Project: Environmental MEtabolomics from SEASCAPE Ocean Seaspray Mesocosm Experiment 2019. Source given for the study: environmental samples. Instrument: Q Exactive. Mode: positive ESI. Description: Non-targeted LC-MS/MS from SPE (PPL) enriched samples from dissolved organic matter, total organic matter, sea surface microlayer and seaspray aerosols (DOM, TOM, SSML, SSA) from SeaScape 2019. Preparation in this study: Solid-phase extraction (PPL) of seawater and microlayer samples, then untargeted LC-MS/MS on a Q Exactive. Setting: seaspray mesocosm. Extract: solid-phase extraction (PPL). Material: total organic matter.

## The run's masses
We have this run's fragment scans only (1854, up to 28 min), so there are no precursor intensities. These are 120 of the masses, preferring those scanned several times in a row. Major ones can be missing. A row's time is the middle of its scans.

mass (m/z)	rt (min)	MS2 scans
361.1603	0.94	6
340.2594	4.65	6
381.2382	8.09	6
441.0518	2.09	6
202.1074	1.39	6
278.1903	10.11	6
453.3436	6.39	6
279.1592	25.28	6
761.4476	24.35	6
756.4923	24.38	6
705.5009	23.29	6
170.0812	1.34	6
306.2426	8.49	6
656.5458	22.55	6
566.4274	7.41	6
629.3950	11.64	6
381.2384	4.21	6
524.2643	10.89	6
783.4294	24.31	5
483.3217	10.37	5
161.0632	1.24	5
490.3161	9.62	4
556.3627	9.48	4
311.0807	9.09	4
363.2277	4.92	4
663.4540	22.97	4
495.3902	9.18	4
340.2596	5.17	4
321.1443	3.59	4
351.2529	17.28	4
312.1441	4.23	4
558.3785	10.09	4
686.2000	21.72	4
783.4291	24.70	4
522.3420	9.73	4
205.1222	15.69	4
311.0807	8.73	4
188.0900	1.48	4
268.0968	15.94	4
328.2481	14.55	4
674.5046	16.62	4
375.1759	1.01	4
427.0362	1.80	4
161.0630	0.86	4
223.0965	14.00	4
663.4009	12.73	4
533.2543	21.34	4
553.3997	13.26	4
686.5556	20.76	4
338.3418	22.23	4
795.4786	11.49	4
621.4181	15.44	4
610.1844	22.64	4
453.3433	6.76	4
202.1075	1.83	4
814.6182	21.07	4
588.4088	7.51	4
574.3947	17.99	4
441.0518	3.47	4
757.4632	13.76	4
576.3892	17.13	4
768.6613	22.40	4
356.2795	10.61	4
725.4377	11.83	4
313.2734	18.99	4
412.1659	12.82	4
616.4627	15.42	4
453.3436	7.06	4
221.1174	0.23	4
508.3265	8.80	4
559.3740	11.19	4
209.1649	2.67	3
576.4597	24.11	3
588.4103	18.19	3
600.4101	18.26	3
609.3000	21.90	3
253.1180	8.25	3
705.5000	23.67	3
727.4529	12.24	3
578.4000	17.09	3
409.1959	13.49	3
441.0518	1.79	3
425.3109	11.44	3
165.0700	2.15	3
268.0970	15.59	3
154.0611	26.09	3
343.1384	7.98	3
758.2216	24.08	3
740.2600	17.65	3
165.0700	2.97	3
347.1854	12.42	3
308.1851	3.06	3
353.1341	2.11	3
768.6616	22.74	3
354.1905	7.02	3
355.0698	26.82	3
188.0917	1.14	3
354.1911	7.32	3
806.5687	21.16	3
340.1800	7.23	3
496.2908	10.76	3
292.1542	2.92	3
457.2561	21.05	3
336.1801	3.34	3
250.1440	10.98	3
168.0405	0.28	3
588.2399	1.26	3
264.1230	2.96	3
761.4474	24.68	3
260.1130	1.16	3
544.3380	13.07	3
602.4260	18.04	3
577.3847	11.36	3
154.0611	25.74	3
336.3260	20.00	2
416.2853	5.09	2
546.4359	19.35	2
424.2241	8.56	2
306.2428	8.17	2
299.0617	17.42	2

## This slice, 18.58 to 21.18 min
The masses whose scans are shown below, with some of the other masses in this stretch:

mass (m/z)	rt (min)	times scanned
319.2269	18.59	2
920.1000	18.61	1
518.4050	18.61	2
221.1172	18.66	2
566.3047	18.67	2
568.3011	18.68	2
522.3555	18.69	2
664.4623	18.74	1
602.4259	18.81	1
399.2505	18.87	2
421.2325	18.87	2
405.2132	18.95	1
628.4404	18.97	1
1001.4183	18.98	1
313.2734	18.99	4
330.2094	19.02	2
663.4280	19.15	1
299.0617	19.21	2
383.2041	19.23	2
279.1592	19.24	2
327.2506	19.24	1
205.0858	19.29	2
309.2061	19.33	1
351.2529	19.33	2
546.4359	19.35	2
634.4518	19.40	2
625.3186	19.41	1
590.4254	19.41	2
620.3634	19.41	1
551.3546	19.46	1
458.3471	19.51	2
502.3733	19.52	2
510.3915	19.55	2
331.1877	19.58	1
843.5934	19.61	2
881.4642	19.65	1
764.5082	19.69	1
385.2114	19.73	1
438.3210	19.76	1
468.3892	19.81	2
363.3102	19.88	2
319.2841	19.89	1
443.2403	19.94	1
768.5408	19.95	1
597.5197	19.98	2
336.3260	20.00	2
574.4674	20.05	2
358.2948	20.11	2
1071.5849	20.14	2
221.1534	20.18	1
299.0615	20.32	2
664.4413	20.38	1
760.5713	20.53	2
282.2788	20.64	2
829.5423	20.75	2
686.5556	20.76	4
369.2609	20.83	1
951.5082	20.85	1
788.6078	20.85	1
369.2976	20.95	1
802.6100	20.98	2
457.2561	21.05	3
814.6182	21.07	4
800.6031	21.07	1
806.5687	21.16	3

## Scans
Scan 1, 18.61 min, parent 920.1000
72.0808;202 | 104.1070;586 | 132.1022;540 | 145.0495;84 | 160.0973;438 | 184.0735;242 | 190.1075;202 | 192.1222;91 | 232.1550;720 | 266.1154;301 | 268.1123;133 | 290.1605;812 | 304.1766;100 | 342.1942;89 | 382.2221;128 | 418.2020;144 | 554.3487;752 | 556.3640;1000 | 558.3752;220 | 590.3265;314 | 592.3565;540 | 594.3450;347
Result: Fragments with one fitting formula: 145.0495 C6H9O4+, 132.1022 C6H14NO2+, 104.1070 C5H14NO+, 72.0808 C4H10N+. Often a marker: 104.1070 (choline); isomers are possible. Formula: undetermined. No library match.

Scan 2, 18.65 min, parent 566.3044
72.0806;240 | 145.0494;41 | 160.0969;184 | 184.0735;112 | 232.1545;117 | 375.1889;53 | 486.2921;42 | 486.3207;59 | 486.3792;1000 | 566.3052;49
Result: Fragments with one fitting formula: 160.0969 C7H14NO3+, 72.0806 C4H10N+. Formula: undetermined. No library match.

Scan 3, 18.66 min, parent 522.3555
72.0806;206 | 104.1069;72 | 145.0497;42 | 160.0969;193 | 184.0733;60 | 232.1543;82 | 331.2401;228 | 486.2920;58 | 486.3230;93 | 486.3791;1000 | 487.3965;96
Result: Ion formula C26H53NO7P+; adduct and structure open. This scan alone may not settle the call. Much of the strong signal is not assigned to this ion.

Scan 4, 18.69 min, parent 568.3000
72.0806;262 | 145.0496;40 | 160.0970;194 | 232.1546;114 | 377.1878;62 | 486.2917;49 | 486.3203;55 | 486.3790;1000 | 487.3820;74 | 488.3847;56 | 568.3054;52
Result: Fragments with one fitting formula: 160.0970 C7H14NO3+, 72.0806 C4H10N+. Formula: undetermined. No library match.

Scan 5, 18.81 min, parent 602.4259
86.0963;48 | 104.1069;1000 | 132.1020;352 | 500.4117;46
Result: Fragments with one fitting formula: 132.1020 C6H14NO2+, 104.1069 C5H14NO+. Often a marker: 104.1069 (choline); isomers are possible. Formula candidates: C32H60NO9+ 0.74. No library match.

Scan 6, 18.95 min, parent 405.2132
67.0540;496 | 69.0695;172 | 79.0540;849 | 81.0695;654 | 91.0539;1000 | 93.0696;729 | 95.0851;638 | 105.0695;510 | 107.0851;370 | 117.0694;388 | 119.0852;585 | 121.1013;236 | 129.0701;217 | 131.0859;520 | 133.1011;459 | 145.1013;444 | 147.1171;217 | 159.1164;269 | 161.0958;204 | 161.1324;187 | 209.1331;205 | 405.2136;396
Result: Tentative composition C20H29N4O5+. The call may need more than this one scan.
Fragment ions:
67.0540: C5H7+
69.0695: C5H9+
79.0540: C6H7+
81.0695: C6H9+
91.0539: C7H7+
93.0696: C7H9+
95.0851: C7H11+
105.0695: C8H9+
107.0851: C8H11+
117.0694: C9H9+
119.0852: C9H11+
121.1013: C9H13+
129.0701: C10H9+
131.0859: C10H11+
133.1011: C10H13+
145.1013: C11H13+
147.1171: C11H15+
159.1164: C12H15+
161.0958: C11H13O+
161.1324: C12H17+
209.1331: C16H17+ loss of C4H12N4O5
405.2136: C20H29N4O5+ precursor

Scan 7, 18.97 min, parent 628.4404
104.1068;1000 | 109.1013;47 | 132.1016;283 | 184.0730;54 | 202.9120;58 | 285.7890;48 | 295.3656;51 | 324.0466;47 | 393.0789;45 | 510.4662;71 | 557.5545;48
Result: Fragments with one fitting formula: 132.1016 C6H14NO2+, 104.1068 C5H14NO+. Often a marker: 104.1068 (choline); isomers are possible. Formula candidates: C34H62NO9+ 0.11. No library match.

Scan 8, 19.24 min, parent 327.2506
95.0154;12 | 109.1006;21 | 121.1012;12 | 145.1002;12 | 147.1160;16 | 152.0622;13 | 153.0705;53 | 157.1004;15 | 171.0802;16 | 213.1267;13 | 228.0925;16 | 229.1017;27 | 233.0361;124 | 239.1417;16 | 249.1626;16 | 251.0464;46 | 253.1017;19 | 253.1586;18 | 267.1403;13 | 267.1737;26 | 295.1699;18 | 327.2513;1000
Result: Ion formula C17H36NaO4+; adduct and structure open. This ion alone may not settle the call.

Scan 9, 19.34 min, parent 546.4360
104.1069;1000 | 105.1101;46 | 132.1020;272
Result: Likely CCCCCCCCCCCCCCCCCCCC(=O)OCC(O)COC(OCC[N+](C)(C)C)C(=O)[O-] or a close isomer (C30H59NO7, [M+H]+). Class: Organonitrogen compounds.
Fragment ions:
104.1069: C5H14NO+
132.1020: C6H14NO2+

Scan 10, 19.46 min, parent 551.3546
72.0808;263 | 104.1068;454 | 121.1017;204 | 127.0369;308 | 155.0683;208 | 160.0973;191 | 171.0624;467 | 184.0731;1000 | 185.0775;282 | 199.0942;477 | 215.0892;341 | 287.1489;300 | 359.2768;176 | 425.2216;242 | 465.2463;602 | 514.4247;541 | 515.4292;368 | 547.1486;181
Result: Fragments with one fitting formula: 104.1068 C5H14NO+, 72.0808 C4H10N+. Often a marker: 104.1068 (choline); isomers are possible. Formula: undetermined. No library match.

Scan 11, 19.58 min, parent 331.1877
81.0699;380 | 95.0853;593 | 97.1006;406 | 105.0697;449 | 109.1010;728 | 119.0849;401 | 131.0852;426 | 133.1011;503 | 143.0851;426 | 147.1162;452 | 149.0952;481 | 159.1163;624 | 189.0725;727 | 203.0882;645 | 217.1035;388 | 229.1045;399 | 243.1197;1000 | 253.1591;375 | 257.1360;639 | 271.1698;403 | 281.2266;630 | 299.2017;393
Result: Tentative composition C18H28NaO4+. This ion alone may not settle the call.
Fragment ions:
81.0699: C6H9+
95.0853: C7H11+
97.1006: C7H13+
105.0697: C8H9+
109.1010: C8H13+
119.0849: C9H11+
131.0852: C10H11+
133.1011: C10H13+ loss of C8H15NaO4
143.0851: C11H11+
147.1162: C11H15+ loss of C7H13NaO4
149.0952: C10H13O+ loss of C8H15NaO3
159.1163: C12H15+ loss of C6H13NaO4
253.1591: C18H21O+
271.1698: C18H23O2+

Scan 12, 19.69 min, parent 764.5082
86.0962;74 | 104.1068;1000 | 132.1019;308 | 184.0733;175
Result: Fragments with one fitting formula: 132.1019 C6H14NO2+, 104.1068 C5H14NO+, 86.0962 C5H12N+. Often a marker: 104.1068 (choline); isomers are possible. Formula: undetermined. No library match.

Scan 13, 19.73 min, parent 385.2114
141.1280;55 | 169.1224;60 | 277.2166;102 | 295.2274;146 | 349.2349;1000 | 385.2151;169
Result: Precursor loses HCl to 349.2349. Fragments with one fitting formula: 169.1224 C10H17O2+. Formula: undetermined. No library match.

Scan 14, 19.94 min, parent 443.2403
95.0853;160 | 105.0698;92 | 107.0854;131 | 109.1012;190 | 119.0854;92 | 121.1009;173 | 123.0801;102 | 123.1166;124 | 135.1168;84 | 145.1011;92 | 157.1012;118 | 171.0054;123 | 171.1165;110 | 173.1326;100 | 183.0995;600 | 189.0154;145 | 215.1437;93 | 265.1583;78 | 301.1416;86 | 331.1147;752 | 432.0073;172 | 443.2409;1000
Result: Tentative composition C24H36NaO6+.
Fragment ions:
95.0853: C7H11+
105.0698: C8H9+
107.0854: C8H11+
109.1012: C8H13+
119.0854: C9H11+
121.1009: C9H13+
123.0801: C8H11O+
123.1166: C9H15+
135.1168: C10H15+
145.1011: C11H13+
157.1012: C12H13+
171.1165: C13H15+
173.1326: C13H17+
183.0995: C8H16NaO3+
189.0154: C8H6NaO4+
215.1437: C15H19O+
301.1416: C16H22NaO4+ loss of C8H14O2
331.1147: C16H20NaO6+ loss of C8H16
443.2409: C24H36NaO6+ precursor

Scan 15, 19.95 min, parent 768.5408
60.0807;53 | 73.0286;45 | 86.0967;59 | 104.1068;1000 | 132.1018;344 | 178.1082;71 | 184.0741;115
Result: Likely formula C46H73NO8 ([M+H]+, ion C46H74NO8+).
Fragment ions:
60.0807: C3H10N+
73.0286: C3H5O2+
86.0967: C5H12N+
104.1068: C5H14NO+
132.1018: C6H14NO2+
178.1082: C7H16NO4+

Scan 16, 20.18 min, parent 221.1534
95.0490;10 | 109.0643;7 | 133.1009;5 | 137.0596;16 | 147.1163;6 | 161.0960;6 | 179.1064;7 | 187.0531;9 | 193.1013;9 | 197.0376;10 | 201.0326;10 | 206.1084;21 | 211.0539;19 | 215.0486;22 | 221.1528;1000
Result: Tentative composition C14H21O2+. May be an in-source fragment.

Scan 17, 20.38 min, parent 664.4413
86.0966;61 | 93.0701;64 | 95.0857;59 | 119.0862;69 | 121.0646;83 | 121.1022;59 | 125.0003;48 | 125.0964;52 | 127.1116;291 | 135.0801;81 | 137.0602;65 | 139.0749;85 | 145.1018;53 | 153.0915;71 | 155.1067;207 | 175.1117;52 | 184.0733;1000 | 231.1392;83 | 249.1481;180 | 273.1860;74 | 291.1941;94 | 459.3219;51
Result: Fragments with one fitting formula: 155.1067 C9H15O2+, 135.0801 C9H11O+, 127.1116 C8H15O+, 125.0964 C8H13O+, 121.0646 C8H9O+, 95.0857 C7H11+, 93.0701 C7H9+, 86.0966 C5H12N+. Formula: undetermined. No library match.

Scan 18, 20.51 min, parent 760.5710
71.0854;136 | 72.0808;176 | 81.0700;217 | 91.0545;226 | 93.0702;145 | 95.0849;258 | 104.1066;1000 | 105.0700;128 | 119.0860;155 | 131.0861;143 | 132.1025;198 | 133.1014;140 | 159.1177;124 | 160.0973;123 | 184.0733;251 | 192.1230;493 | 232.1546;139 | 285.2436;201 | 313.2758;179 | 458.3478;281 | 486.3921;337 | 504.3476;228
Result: Tentative composition C45H78NO8+.
Fragment ions:
71.0854: C5H11+
72.0808: C4H10N+
81.0700: C6H9+
91.0545: C7H7+
93.0702: C7H9+
95.0849: C7H11+
104.1066: C5H14NO+
105.0700: C8H9+
119.0860: C9H11+
131.0861: C10H11+
132.1025: C6H14NO2+
133.1014: C10H13+
159.1177: C12H15+
160.0973: C7H14NO3+
192.1230: C8H18NO4+
232.1546: C11H22NO4+
313.2758: C22H35N+•
458.3478: C25H48NO6+

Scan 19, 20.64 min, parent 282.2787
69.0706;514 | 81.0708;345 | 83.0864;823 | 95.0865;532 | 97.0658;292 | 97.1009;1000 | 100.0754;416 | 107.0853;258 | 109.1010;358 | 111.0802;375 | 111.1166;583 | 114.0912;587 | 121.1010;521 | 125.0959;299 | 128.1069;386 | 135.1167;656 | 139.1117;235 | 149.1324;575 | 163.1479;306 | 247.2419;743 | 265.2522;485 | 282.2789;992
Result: A weak lead: FA 18:1 amide, C18H35NO, [M+H]+.
Fragment ions:
69.0706: C5H9+
81.0708: C6H9+
83.0864: C6H11+ loss of C12H25NO
97.1009: C7H13+ loss of C11H23NO
100.0754: C5H10NO+ loss of C13H26
107.0853: C8H11+
109.1010: C8H13+ loss of C10H23NO
111.0802: C7H11O+ loss of C11H25N
111.1166: C8H15+ loss of C10H21NO
114.0912: C6H12NO+ loss of C12H24
121.1010: C9H13+
125.0959: C8H13O+ loss of C10H23N
128.1069: C7H14NO+ loss of C11H22
135.1167: C10H15+
139.1117: C9H15O+ loss of C9H21N
149.1324: C11H17+
247.2419: C18H31+ loss of H2O + NH3
265.2522: C18H33O+ loss of NH3
282.2789: C18H36NO+ precursor

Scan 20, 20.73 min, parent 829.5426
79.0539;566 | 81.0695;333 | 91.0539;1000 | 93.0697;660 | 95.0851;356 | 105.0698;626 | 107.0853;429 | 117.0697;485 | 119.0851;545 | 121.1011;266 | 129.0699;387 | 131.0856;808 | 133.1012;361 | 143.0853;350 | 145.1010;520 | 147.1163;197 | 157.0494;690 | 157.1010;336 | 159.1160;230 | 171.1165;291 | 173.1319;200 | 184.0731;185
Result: Fragments with one fitting formula: 171.1165 C13H15+, 157.1010 C12H13+, 157.0494 C7H9O4+, 147.1163 C11H15+, 145.1010 C11H13+, 143.0853 C11H11+, 133.1012 C10H13+, 131.0856 C10H11+, 129.0699 C10H9+, 121.1011 C9H13+, 119.0851 C9H11+, 117.0697 C9H9+, 107.0853 C8H11+, 105.0698 C8H9+, 95.0851 C7H11+, 93.0697 C7H9+, 91.0539 C7H7+, 81.0695 C6H9+, 79.0539 C6H7+. Often a marker: 91.0539 (benzyl or tropylium); isomers are possible. Formula: undetermined. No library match.

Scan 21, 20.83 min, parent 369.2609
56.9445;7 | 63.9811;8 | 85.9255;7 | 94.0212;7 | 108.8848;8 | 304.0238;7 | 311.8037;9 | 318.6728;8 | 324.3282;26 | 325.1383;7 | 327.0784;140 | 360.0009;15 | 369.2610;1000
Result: Ion formula C19H38NaO5+; adduct and structure open. This ion alone may not settle the call.

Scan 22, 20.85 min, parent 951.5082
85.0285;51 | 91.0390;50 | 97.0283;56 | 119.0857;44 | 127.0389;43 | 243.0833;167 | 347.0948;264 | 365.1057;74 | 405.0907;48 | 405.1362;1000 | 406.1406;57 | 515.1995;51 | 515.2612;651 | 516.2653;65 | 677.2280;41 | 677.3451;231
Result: Fragments with one fitting formula: 97.0283 C5H5O2+, 85.0285 C4H5O2+. Formula: undetermined. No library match.

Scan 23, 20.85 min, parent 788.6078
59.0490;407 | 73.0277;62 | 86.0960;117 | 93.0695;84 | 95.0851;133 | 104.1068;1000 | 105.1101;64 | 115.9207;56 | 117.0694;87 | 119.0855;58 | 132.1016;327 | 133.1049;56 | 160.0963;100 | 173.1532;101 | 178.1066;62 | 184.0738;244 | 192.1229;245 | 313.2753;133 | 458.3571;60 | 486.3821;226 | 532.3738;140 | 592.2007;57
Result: Tentative composition C40H86NO13+. This scan alone may not settle the call.
Fragment ions:
59.0490: C3H7O+
73.0277: C3H5O2+
93.0695: C7H9+
95.0851: C7H11+
117.0694: C9H9+
119.0855: C9H11+
160.0963: C7H14NO3+
173.1532: C10H21O2+
178.1066: C7H16NO4+
192.1229: C8H18NO4+
313.2753: C22H35N+•

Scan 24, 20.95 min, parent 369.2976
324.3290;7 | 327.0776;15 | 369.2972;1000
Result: Ion formula C20H42NaO4+; adduct and structure open. This ion alone may not settle the call.

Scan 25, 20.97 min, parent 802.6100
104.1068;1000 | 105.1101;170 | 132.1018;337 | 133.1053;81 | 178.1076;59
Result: Tentative composition C48H82NO8+.

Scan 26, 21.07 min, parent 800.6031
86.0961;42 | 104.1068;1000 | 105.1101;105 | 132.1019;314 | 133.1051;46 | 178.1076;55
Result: Tentative composition C48H82NO8+.
Fragment ions:
86.0961: C5H12N+
104.1068: C5H14NO+
132.1019: C6H14NO2+
178.1076: C7H16NO4+

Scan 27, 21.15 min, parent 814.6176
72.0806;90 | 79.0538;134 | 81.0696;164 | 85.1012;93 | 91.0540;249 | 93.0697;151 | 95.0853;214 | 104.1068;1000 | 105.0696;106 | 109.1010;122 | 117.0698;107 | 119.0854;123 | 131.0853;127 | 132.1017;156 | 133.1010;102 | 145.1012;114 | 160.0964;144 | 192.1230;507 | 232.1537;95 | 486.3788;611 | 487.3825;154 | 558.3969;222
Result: Fragments with one fitting formula: 160.0964 C7H14NO3+, 145.1012 C11H13+, 133.1010 C10H13+, 132.1017 C6H14NO2+, 131.0853 C10H11+, 119.0854 C9H11+, 117.0698 C9H9+, 109.1010 C8H13+, 105.0696 C8H9+, 104.1068 C5H14NO+, 95.0853 C7H11+, 93.0697 C7H9+, 91.0540 C7H7+, 85.1012 C6H13+, 81.0696 C6H9+, 79.0538 C6H7+, 72.0806 C4H10N+. Often a marker: 104.1068 (choline), 91.0540 (benzyl or tropylium); isomers are possible. Formula: undetermined. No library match.

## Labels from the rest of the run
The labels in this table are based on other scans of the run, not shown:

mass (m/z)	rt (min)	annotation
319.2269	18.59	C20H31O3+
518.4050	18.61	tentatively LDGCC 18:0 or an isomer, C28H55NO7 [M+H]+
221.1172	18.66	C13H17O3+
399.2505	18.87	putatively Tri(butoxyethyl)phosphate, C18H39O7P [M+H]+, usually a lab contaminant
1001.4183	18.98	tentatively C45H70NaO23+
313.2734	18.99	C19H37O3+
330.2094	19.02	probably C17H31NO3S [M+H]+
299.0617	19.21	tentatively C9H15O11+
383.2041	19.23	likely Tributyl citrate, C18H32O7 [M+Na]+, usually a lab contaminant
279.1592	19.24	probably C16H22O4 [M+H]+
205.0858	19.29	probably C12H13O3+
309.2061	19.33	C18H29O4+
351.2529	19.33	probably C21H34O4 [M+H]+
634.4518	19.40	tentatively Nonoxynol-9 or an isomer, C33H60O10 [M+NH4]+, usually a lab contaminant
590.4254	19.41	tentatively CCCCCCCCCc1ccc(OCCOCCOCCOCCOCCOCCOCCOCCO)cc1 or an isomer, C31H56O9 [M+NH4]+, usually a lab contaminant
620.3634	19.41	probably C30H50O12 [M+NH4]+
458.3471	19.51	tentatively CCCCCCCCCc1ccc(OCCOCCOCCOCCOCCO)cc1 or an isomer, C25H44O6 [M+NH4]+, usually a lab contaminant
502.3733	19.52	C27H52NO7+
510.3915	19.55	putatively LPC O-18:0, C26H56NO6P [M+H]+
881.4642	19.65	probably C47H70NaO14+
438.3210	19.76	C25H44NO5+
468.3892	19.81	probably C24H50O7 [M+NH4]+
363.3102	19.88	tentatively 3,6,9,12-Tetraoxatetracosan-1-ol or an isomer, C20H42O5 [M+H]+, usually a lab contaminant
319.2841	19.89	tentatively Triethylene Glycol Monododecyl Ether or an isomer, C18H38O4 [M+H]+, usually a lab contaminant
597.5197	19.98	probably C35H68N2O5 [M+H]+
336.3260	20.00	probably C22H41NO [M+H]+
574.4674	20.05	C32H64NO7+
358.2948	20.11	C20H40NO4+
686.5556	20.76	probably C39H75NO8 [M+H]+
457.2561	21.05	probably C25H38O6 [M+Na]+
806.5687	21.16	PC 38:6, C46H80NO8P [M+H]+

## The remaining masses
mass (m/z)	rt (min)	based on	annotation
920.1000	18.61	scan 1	unlabelled
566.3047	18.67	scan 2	unlabelled
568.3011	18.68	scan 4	unlabelled
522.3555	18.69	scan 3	probably C26H53NO7P+ (the spectrum may be mixed)
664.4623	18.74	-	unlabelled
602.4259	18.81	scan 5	unlabelled
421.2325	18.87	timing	probably [M+Na]+ of the molecule that gives 399.2505 (putatively Tri(butoxyethyl)phosphate), usually a lab contaminant
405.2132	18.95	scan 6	tentatively C20H29N4O5+
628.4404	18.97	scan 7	unlabelled
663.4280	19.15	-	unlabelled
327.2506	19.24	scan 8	probably C17H36NaO4+
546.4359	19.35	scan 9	likely CCCCCCCCCCCCCCCCCCCC(=O)OCC(O)COC(OCC[N+](C)(C)C)C(=O)[O-] or an isomer, C30H59NO7 [M+H]+
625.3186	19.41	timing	probably [M+Na]+ of the molecule that gives 620.3634 (C30H50O12)
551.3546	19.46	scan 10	unlabelled
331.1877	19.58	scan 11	tentatively C18H28NaO4+
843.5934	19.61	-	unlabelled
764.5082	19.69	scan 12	unlabelled
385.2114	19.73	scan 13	unlabelled
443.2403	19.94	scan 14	tentatively C24H36NaO6+
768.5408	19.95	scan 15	probably C46H73NO8 [M+H]+
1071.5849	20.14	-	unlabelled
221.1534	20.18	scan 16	tentatively C14H21O2+
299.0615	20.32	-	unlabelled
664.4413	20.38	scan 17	unlabelled
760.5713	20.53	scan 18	tentatively C45H78NO8+
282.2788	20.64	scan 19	tentatively FA 18:1 amide, C18H35NO [M+H]+, usually a lab contaminant
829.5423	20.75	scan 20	unlabelled
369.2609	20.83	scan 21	probably C19H38NaO5+
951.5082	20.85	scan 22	unlabelled
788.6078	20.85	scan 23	tentatively C40H86NO13+
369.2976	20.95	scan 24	probably C20H42NaO4+
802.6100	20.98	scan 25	perhaps an isotope peak of C48H82NO8+
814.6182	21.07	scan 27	unlabelled
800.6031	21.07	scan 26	tentatively C48H82NO8+

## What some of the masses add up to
- At 18.87 min, 2 masses probably come from one molecule, putatively Tri(butoxyethyl)phosphate (C18H39O7P), usually a lab contaminant: 399.2505 [M+H]+ and 421.2325 [M+Na]+.
- At 19.41 min, 2 masses probably come from one molecule, C30H50O12: 620.3634 [M+NH4]+ and 625.3186 [M+Na]+.